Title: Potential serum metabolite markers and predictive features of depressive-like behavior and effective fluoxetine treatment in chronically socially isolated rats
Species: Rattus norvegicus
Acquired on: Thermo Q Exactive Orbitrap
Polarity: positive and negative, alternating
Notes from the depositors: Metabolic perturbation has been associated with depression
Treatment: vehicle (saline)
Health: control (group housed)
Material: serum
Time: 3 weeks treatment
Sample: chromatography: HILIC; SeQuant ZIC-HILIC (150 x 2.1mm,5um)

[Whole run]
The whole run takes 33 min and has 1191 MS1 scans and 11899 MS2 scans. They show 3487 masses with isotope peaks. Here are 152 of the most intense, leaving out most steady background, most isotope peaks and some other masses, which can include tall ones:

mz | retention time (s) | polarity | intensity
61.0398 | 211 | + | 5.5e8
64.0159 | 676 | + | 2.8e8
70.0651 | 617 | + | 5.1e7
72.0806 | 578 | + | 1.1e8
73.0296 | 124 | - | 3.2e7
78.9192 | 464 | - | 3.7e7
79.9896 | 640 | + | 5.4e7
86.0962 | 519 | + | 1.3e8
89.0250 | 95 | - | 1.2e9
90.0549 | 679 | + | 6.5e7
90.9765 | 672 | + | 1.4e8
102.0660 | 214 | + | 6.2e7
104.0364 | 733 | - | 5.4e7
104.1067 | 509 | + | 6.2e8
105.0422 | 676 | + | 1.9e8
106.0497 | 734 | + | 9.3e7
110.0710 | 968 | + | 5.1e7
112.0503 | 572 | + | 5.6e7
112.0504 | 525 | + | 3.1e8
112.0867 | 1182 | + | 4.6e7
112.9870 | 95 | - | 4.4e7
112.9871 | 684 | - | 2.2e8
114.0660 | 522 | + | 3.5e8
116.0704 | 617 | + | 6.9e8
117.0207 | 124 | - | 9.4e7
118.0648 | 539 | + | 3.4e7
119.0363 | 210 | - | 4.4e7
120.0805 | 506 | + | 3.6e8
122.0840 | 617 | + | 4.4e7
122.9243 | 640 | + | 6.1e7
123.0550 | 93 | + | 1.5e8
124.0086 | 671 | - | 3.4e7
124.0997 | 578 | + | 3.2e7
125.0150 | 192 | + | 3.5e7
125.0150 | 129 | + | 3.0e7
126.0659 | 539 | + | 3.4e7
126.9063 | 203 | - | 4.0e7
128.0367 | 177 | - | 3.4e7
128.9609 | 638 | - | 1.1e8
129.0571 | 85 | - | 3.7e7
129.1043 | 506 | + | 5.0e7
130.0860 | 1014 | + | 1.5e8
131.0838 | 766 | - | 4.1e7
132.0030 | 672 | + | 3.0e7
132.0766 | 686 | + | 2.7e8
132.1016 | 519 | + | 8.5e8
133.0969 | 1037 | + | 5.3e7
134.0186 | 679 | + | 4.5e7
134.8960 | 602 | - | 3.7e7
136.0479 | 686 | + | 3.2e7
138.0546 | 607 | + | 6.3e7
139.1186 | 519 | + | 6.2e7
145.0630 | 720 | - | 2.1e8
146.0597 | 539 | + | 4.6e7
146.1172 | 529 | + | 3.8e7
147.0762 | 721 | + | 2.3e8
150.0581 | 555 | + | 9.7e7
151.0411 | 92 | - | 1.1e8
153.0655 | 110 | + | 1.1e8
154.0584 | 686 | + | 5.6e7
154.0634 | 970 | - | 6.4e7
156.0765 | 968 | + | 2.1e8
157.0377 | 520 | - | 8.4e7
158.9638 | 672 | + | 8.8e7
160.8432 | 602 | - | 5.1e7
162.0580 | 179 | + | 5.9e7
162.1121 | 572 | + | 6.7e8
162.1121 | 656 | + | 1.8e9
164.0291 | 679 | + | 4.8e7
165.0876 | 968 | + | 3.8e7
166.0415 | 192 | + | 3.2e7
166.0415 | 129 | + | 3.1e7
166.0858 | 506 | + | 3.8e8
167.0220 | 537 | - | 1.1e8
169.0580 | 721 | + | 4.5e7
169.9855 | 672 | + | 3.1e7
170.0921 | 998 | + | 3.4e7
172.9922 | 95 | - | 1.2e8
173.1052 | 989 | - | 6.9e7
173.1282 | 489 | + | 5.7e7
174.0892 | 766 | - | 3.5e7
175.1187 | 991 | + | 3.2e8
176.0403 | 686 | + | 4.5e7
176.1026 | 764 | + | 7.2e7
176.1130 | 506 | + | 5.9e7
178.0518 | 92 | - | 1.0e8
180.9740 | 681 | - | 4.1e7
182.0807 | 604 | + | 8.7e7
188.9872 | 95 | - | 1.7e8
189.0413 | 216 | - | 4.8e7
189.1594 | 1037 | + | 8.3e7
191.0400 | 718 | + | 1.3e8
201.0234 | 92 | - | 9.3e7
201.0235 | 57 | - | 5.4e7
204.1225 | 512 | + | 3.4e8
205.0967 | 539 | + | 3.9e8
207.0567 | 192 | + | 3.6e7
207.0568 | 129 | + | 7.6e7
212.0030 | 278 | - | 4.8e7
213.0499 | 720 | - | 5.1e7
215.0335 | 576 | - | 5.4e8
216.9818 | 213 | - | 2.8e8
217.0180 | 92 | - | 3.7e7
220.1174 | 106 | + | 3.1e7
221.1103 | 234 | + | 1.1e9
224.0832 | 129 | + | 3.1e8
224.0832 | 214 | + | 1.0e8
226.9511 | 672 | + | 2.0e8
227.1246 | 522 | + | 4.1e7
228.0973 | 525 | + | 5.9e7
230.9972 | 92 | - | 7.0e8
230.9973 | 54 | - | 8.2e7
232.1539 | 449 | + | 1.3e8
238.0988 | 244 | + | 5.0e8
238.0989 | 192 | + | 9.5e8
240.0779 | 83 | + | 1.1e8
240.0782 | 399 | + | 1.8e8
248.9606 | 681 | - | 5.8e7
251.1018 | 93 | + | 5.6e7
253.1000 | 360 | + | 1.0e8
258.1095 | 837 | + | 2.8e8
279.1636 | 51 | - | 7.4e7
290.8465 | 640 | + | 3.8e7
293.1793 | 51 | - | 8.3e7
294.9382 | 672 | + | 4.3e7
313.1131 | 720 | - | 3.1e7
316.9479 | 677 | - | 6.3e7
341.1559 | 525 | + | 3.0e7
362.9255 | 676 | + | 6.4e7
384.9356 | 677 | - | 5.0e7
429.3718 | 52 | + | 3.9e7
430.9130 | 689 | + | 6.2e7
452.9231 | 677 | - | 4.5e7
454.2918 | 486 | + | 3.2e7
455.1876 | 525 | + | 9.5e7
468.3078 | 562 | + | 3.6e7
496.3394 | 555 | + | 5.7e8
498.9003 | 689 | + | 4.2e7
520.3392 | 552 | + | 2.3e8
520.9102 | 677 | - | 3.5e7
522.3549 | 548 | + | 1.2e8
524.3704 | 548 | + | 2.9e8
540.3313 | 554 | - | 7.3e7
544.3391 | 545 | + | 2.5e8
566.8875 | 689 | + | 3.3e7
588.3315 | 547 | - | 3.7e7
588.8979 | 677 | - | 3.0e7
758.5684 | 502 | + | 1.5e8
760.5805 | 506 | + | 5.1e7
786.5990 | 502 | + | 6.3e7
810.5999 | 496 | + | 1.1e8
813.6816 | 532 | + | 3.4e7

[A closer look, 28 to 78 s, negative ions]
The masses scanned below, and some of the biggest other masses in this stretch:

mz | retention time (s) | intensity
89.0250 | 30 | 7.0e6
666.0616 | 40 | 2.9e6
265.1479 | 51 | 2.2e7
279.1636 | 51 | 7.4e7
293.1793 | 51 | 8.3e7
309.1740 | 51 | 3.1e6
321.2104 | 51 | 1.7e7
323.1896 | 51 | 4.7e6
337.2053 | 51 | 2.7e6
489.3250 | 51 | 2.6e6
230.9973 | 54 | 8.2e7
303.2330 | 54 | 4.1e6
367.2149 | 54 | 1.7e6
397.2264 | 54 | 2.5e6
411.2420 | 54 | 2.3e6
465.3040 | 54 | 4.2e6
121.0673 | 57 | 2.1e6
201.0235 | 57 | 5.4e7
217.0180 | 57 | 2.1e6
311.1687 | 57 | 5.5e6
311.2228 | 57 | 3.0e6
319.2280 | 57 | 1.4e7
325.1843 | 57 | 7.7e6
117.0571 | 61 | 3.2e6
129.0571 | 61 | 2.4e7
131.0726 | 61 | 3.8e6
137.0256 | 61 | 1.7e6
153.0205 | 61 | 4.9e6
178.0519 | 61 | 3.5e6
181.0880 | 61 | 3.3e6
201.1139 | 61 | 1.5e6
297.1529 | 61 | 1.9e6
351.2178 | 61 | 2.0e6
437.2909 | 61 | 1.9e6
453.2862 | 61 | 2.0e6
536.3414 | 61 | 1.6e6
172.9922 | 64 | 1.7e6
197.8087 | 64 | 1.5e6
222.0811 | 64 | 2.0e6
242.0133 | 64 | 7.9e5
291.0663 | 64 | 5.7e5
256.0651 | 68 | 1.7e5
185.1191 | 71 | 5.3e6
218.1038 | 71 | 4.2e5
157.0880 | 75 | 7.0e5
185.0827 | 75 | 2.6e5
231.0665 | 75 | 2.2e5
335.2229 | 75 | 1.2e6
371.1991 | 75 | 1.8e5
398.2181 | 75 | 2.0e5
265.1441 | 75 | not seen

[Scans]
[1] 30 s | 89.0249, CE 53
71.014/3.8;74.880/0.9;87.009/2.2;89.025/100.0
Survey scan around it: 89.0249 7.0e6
Ion C3H5O3-, likely [M-H]- of C3H6O3; structure open.
Annotated peaks:
- 71.014: C3H3O2- (loss of H2O)
- 89.025: C3H5O3- (precursor)
Possible structures for C3H6O3 [M-H]- (probability):
- Dihydroxyacetone, O=C(CO)CO (0.07)
- Lactic acid, CC(O)C(=O)O (0.04)
- none of these (0.89)

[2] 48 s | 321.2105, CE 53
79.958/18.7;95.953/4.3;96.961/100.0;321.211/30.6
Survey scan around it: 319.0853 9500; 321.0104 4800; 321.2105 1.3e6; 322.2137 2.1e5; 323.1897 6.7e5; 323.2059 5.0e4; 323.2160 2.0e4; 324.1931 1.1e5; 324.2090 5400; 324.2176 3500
Ion C16H33O4S-, likely [M-H]- of C16H34O4S; structure open.
Annotated peaks:
- 96.961: HO4S-
- 321.211: C16H33O4S- (precursor)
Possible structures for C16H34O4S [M-H]- (probability):
- Hexadecyl sulfate, CCCCCCCCCCCCCCCCOS(=O)(=O)O (0.05)
- 2-hexyldecyl hydrogen sulfate, CCCCCCCCC(CCCCCC)COS(=O)(=O)O (0.05)
- none of these (0.90)

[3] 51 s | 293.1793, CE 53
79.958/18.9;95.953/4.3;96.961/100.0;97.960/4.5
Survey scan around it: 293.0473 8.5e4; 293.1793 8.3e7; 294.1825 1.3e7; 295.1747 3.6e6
Ion C14H29O4S-, likely [M-H]- of C14H30O4S; structure open.
Annotated peaks:
- 96.961: HO4S-

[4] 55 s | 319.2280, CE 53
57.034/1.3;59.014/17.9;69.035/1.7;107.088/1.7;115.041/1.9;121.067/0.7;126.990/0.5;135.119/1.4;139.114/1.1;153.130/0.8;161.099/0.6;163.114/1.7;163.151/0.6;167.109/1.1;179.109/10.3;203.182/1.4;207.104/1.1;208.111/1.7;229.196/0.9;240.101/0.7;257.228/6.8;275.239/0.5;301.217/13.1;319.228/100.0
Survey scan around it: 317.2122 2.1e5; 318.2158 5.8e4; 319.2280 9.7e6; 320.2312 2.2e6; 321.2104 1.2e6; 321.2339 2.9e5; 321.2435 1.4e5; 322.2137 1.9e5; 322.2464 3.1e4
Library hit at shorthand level: FA 20:4;O | C20H32O3 | [M-H]-.
Annotated peaks:
- 57.034: C3H5O-
- 59.014: C2H3O2-
- 69.035: C4H5O-
- 107.088: C8H11-
- 135.119: C10H15-
- 139.114: C9H15O-
- 153.130: C10H17O-
- 163.114: C11H15O-
- 179.109: C11H15O2-
- 203.182: C15H23-
- 207.104: C12H15O3-
- 229.196: C17H25- (loss of C3H6O3)
- 257.228: C19H29- (loss of CH2O3)
- 275.239: C19H31O- (loss of CO2)
- 319.228: C20H31O3- (precursor)

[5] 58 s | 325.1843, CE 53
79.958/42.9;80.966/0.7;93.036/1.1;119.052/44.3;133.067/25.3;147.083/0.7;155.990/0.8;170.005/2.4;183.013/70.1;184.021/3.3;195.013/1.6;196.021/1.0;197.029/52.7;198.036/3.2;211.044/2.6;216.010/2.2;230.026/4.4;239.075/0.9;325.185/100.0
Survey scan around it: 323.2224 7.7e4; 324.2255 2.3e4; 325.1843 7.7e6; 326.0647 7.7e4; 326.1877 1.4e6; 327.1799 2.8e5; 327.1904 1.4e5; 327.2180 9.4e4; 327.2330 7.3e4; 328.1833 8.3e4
Ion C18H29O3S-, likely [M-H]- of C18H30O3S; structure open.
Annotated peaks:
- 133.067: C9H9O-
- 183.013: C8H7O3S-
- 197.029: C9H9O3S-
- 325.185: C18H29O3S- (precursor)
Possible structures for C18H30O3S [M-H]- (probability):
- 4-dodecan-3-ylbenzenesulfonic acid, CCCCCCCCCC(CC)c1ccc(S(=O)(=O)O)cc1 (0.13)
- none of these (0.87)

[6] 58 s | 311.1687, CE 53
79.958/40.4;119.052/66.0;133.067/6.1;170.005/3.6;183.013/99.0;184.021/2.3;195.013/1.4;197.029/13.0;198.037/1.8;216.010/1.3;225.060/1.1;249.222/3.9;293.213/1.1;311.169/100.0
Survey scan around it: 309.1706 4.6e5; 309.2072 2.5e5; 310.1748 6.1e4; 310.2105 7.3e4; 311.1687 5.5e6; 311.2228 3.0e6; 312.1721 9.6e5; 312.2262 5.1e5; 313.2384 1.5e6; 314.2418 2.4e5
Ion C17H27O3S-, likely [M-H]- of C17H28O3S; structure open.
Annotated peaks:
- 183.013: C8H7O3S-
- 197.029: C9H9O3S-
- 311.169: C17H27O3S- (precursor)
Possible structures for C17H28O3S [M-H]- (probability):
- 4-undecan-3-ylbenzenesulfonic acid, CCCCCCCCC(CC)c1ccc(S(=O)(=O)O)cc1 (0.13)
- 4-undecan-6-ylbenzenesulfonic acid, CCCCCC(CCCCC)c1ccc(S(=O)(=O)O)cc1 (0.11)
- C11-LAS, CCCCCCC(CCCC)c1ccc(S(=O)(=O)O)cc1 (0.07)
- 4-undecan-2-ylbenzenesulfonic acid, CCCCCCCCCC(C)c1ccc(S(=O)(=O)O)cc1 (0.07)
- none of these (0.62)

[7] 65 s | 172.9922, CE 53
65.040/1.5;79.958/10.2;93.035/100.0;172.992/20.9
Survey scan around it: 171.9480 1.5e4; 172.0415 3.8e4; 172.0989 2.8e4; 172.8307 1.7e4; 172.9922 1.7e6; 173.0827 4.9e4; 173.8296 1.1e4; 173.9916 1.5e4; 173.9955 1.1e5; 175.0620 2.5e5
Ion C6H5O4S-, likely [M-H]- of C6H6O4S; structure open.
Annotated peaks:
- 93.035: C6H5O- (loss of SO3)
- 172.992: C6H5O4S- (precursor)
Possible structures for C6H6O4S [M-H]- (probability):
- O-phenolsulfonic acid, O=S(=O)(O)c1ccccc1O (0.20)
- Phenylsulfate, O=S(=O)(O)Oc1ccccc1 (0.18)
- Phenolsulfonic acid, O=S(=O)(O)c1ccc(O)cc1 (0.09)
- m-Phenolsulfonic acid, O=S(=O)(O)c1cccc(O)c1 (0.09)
- 4-oxocyclohexa-1,5-diene-1-sulfonic acid, O=C1C=CC(S(=O)(=O)O)=CC1 (0.08)
- none of these (0.36)

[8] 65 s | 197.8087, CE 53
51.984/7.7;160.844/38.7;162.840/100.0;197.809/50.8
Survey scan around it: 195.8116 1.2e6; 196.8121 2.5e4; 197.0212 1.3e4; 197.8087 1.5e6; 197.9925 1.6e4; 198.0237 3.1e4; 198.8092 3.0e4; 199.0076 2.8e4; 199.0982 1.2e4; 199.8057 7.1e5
Likely inorganic or metal-containing ion. This scan alone may not settle the call.

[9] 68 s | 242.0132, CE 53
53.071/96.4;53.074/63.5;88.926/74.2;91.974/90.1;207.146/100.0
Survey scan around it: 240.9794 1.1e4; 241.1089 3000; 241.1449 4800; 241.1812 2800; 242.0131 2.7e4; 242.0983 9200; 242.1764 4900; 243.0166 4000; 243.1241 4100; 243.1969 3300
Best ion formula, uncertain: C9H8NO5S-. This scan alone may not settle the call. Much of the strong signal is not assigned to this ion.

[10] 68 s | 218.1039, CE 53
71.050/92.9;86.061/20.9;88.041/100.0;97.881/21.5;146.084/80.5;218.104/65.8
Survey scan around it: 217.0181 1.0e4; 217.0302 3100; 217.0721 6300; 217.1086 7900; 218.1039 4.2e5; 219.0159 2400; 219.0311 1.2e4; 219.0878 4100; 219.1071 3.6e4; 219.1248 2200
pantothenic acid, CC(C)(CO)C(O)C(=O)NCCC(=O)O or a close isomer (C9H17NO5, [M-H]-).
Annotated peaks:
- 71.050: C4H7O-
- 86.061: C4H8NO-
- 88.041: C3H6NO2-
- 146.084: C6H12NO3- (loss of C3H4O2)
- 218.104: C9H16NO5- (precursor)
Possible structures for C9H17NO5 [M-H]- (probability):
- pantothenic acid, CC(C)(CO)C(O)C(=O)NCCC(=O)O (0.46)
- none of these (0.54)

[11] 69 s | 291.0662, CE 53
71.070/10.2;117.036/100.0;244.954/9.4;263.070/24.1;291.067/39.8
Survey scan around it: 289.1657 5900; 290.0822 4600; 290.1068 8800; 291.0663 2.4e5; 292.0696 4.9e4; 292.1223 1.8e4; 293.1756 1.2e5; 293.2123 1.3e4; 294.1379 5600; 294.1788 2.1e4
[M-H]- of C18H12O4, probably Polyporic acid, O=C1C(O)=C(c2ccccc2)C(=O)C(O)=C1c1ccccc1.
Annotated peaks:
- 117.036: C8H5O-
- 291.067: C18H11O4- (precursor)
Possible structures for C18H12O4 [M-H]- (probability):
- Polyporic acid, O=C1C(O)=C(c2ccccc2)C(=O)C(O)=C1c1ccccc1 (0.84)
- none of these (0.16)

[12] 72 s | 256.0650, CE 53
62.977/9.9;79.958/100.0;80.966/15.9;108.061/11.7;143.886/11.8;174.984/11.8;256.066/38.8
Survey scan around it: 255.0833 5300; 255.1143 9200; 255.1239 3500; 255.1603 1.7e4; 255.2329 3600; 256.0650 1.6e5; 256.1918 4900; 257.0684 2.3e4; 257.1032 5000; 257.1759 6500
Ranked ion formulas (unconfirmed): C11H14NO4S-, score 0.35.

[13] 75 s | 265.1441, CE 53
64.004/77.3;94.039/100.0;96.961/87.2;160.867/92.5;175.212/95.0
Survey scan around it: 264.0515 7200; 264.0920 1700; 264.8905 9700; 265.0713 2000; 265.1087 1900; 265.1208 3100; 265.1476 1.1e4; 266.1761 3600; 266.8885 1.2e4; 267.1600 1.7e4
Best ion formula, uncertain: C15H21O4-. Much of the strong signal is not assigned to this ion.

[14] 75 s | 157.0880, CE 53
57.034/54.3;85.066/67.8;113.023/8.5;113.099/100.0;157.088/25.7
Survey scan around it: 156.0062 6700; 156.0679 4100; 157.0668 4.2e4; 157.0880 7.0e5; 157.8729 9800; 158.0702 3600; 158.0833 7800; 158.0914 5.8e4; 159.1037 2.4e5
Best ion formula, uncertain: C8H13O3-.
Annotated peaks:
- 57.034: C3H5O-
- 85.066: C5H9O- (loss of C3H4O2)
- 157.088: C8H13O3- (precursor)
Possible structures for C8H14O3 [M-H]- (probability):
- 3-Oxooctanoic acid, CCCCCC(=O)CC(=O)O (0.09)
- 3-Oxovalproic acid, CCCC(C(=O)O)C(=O)CC (0.04)
- none of these (0.87)

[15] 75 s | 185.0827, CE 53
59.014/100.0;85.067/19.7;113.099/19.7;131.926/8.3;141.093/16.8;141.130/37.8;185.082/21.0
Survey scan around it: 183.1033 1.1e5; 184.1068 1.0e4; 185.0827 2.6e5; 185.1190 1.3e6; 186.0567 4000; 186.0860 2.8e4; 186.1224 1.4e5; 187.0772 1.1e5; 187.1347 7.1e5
Unassigned. The spectrum may be mixed.

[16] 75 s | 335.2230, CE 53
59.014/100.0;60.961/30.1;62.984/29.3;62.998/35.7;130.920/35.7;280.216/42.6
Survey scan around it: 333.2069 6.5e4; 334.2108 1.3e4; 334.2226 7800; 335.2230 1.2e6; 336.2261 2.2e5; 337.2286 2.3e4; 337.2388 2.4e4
Best ion formula, uncertain: C20H31O4-. Much of the strong signal is not assigned to this ion.

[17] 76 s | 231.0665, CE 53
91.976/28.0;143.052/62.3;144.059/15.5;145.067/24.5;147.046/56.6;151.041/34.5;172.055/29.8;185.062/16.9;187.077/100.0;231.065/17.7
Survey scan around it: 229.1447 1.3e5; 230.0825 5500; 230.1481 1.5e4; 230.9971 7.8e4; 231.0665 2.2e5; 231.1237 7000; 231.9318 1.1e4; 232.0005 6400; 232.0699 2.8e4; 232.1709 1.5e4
Precursor loses CO2 to 187.077, CH2O2 to 185.062, C3H2O3 to 145.067.

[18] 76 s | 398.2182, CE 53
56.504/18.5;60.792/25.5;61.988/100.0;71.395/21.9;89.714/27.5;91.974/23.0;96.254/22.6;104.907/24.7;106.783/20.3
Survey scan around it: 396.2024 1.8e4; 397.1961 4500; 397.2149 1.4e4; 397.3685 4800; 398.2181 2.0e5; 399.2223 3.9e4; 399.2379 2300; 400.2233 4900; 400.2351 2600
Elutes with scan 16, and together they fit one molecule, C20H32O4, as [M-H]- there and [M+NO3]- here. That would make the ion C20H32NO7-.

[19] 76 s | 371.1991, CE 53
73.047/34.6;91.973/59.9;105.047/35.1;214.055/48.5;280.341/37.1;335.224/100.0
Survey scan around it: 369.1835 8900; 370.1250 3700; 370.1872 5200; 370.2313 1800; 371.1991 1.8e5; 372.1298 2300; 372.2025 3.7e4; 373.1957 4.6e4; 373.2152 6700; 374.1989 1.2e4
Elutes with scan 16, and together they fit one molecule, C20H32O4, as [M-H]- there and [M+Cl]- here. The ion is then C20H32ClO4-.

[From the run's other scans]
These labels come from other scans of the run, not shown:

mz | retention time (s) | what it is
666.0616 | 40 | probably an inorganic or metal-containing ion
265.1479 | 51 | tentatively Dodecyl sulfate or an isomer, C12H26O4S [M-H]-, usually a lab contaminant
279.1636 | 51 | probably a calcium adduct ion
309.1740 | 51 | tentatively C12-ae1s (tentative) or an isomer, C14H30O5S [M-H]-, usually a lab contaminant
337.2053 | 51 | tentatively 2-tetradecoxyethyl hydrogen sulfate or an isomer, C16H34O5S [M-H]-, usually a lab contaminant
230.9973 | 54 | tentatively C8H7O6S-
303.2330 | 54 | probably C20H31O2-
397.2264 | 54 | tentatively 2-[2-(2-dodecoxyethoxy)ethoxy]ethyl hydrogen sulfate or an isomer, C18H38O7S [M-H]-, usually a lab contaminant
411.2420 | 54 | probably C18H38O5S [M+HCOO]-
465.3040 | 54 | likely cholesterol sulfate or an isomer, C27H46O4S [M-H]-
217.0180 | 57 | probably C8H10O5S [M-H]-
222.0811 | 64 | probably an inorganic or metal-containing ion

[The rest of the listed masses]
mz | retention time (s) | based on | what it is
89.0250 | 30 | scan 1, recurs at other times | probably C3H6O3 [M-H]- (perhaps background, or a peak's tail)
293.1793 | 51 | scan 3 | probably C14H30O4S [M-H]-
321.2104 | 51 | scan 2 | probably C16H34O4S [M-H]-
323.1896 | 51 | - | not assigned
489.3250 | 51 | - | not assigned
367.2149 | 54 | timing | probably [M+HCOO]- of the molecule that gives 321.2104 (C16H34O4S)
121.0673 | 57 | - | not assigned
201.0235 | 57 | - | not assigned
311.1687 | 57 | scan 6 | probably C17H28O3S [M-H]-
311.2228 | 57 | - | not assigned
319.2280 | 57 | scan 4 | putatively FA 20:4;O, C20H32O3 [M-H]-
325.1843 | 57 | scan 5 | probably C18H30O3S [M-H]-
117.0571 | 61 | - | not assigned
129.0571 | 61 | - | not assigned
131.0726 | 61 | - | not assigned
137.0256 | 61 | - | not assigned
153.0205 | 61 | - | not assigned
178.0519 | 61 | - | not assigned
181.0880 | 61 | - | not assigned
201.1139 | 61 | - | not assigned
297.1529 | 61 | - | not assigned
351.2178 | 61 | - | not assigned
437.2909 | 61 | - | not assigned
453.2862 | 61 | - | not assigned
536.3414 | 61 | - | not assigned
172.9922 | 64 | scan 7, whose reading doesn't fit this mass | not assigned
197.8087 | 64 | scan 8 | probably an inorganic or metal-containing ion
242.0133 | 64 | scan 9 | tentatively C9H8NO5S- (the spectrum may be mixed)
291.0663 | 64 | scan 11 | likely Polyporic acid, C18H12O4 [M-H]-
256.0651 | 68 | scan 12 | not assigned
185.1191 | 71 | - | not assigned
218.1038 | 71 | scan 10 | pantothenic acid or an isomer, C9H17NO5 [M-H]-
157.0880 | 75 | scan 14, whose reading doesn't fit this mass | not assigned
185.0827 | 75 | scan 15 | not assigned
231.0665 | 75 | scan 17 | not assigned
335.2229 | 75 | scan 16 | tentatively C20H31O4- (the spectrum may be mixed), which with 371.1991 and 398.2181 fits [M-H]- of C20H32O4
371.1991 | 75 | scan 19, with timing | probably [M+Cl]- of the molecule that gives 335.2229 (tentatively C20H32O4)
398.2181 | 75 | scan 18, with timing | probably [M+NO3]- of the molecule that gives 335.2229 (tentatively C20H32O4)
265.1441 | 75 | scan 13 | tentatively C15H21O4- (the spectrum may be mixed) (not in the survey scan, so doubtful)

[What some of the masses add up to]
- At 51 s, 2 masses probably come from one molecule, C16H34O4S: 321.2104 [M-H]- and 367.2149 [M+HCOO]-.
- At 75 s, 3 masses probably come from one molecule, C20H32O4: 335.2229 [M-H]-, 371.1991 [M+Cl]- and 398.2181 [M+NO3]-.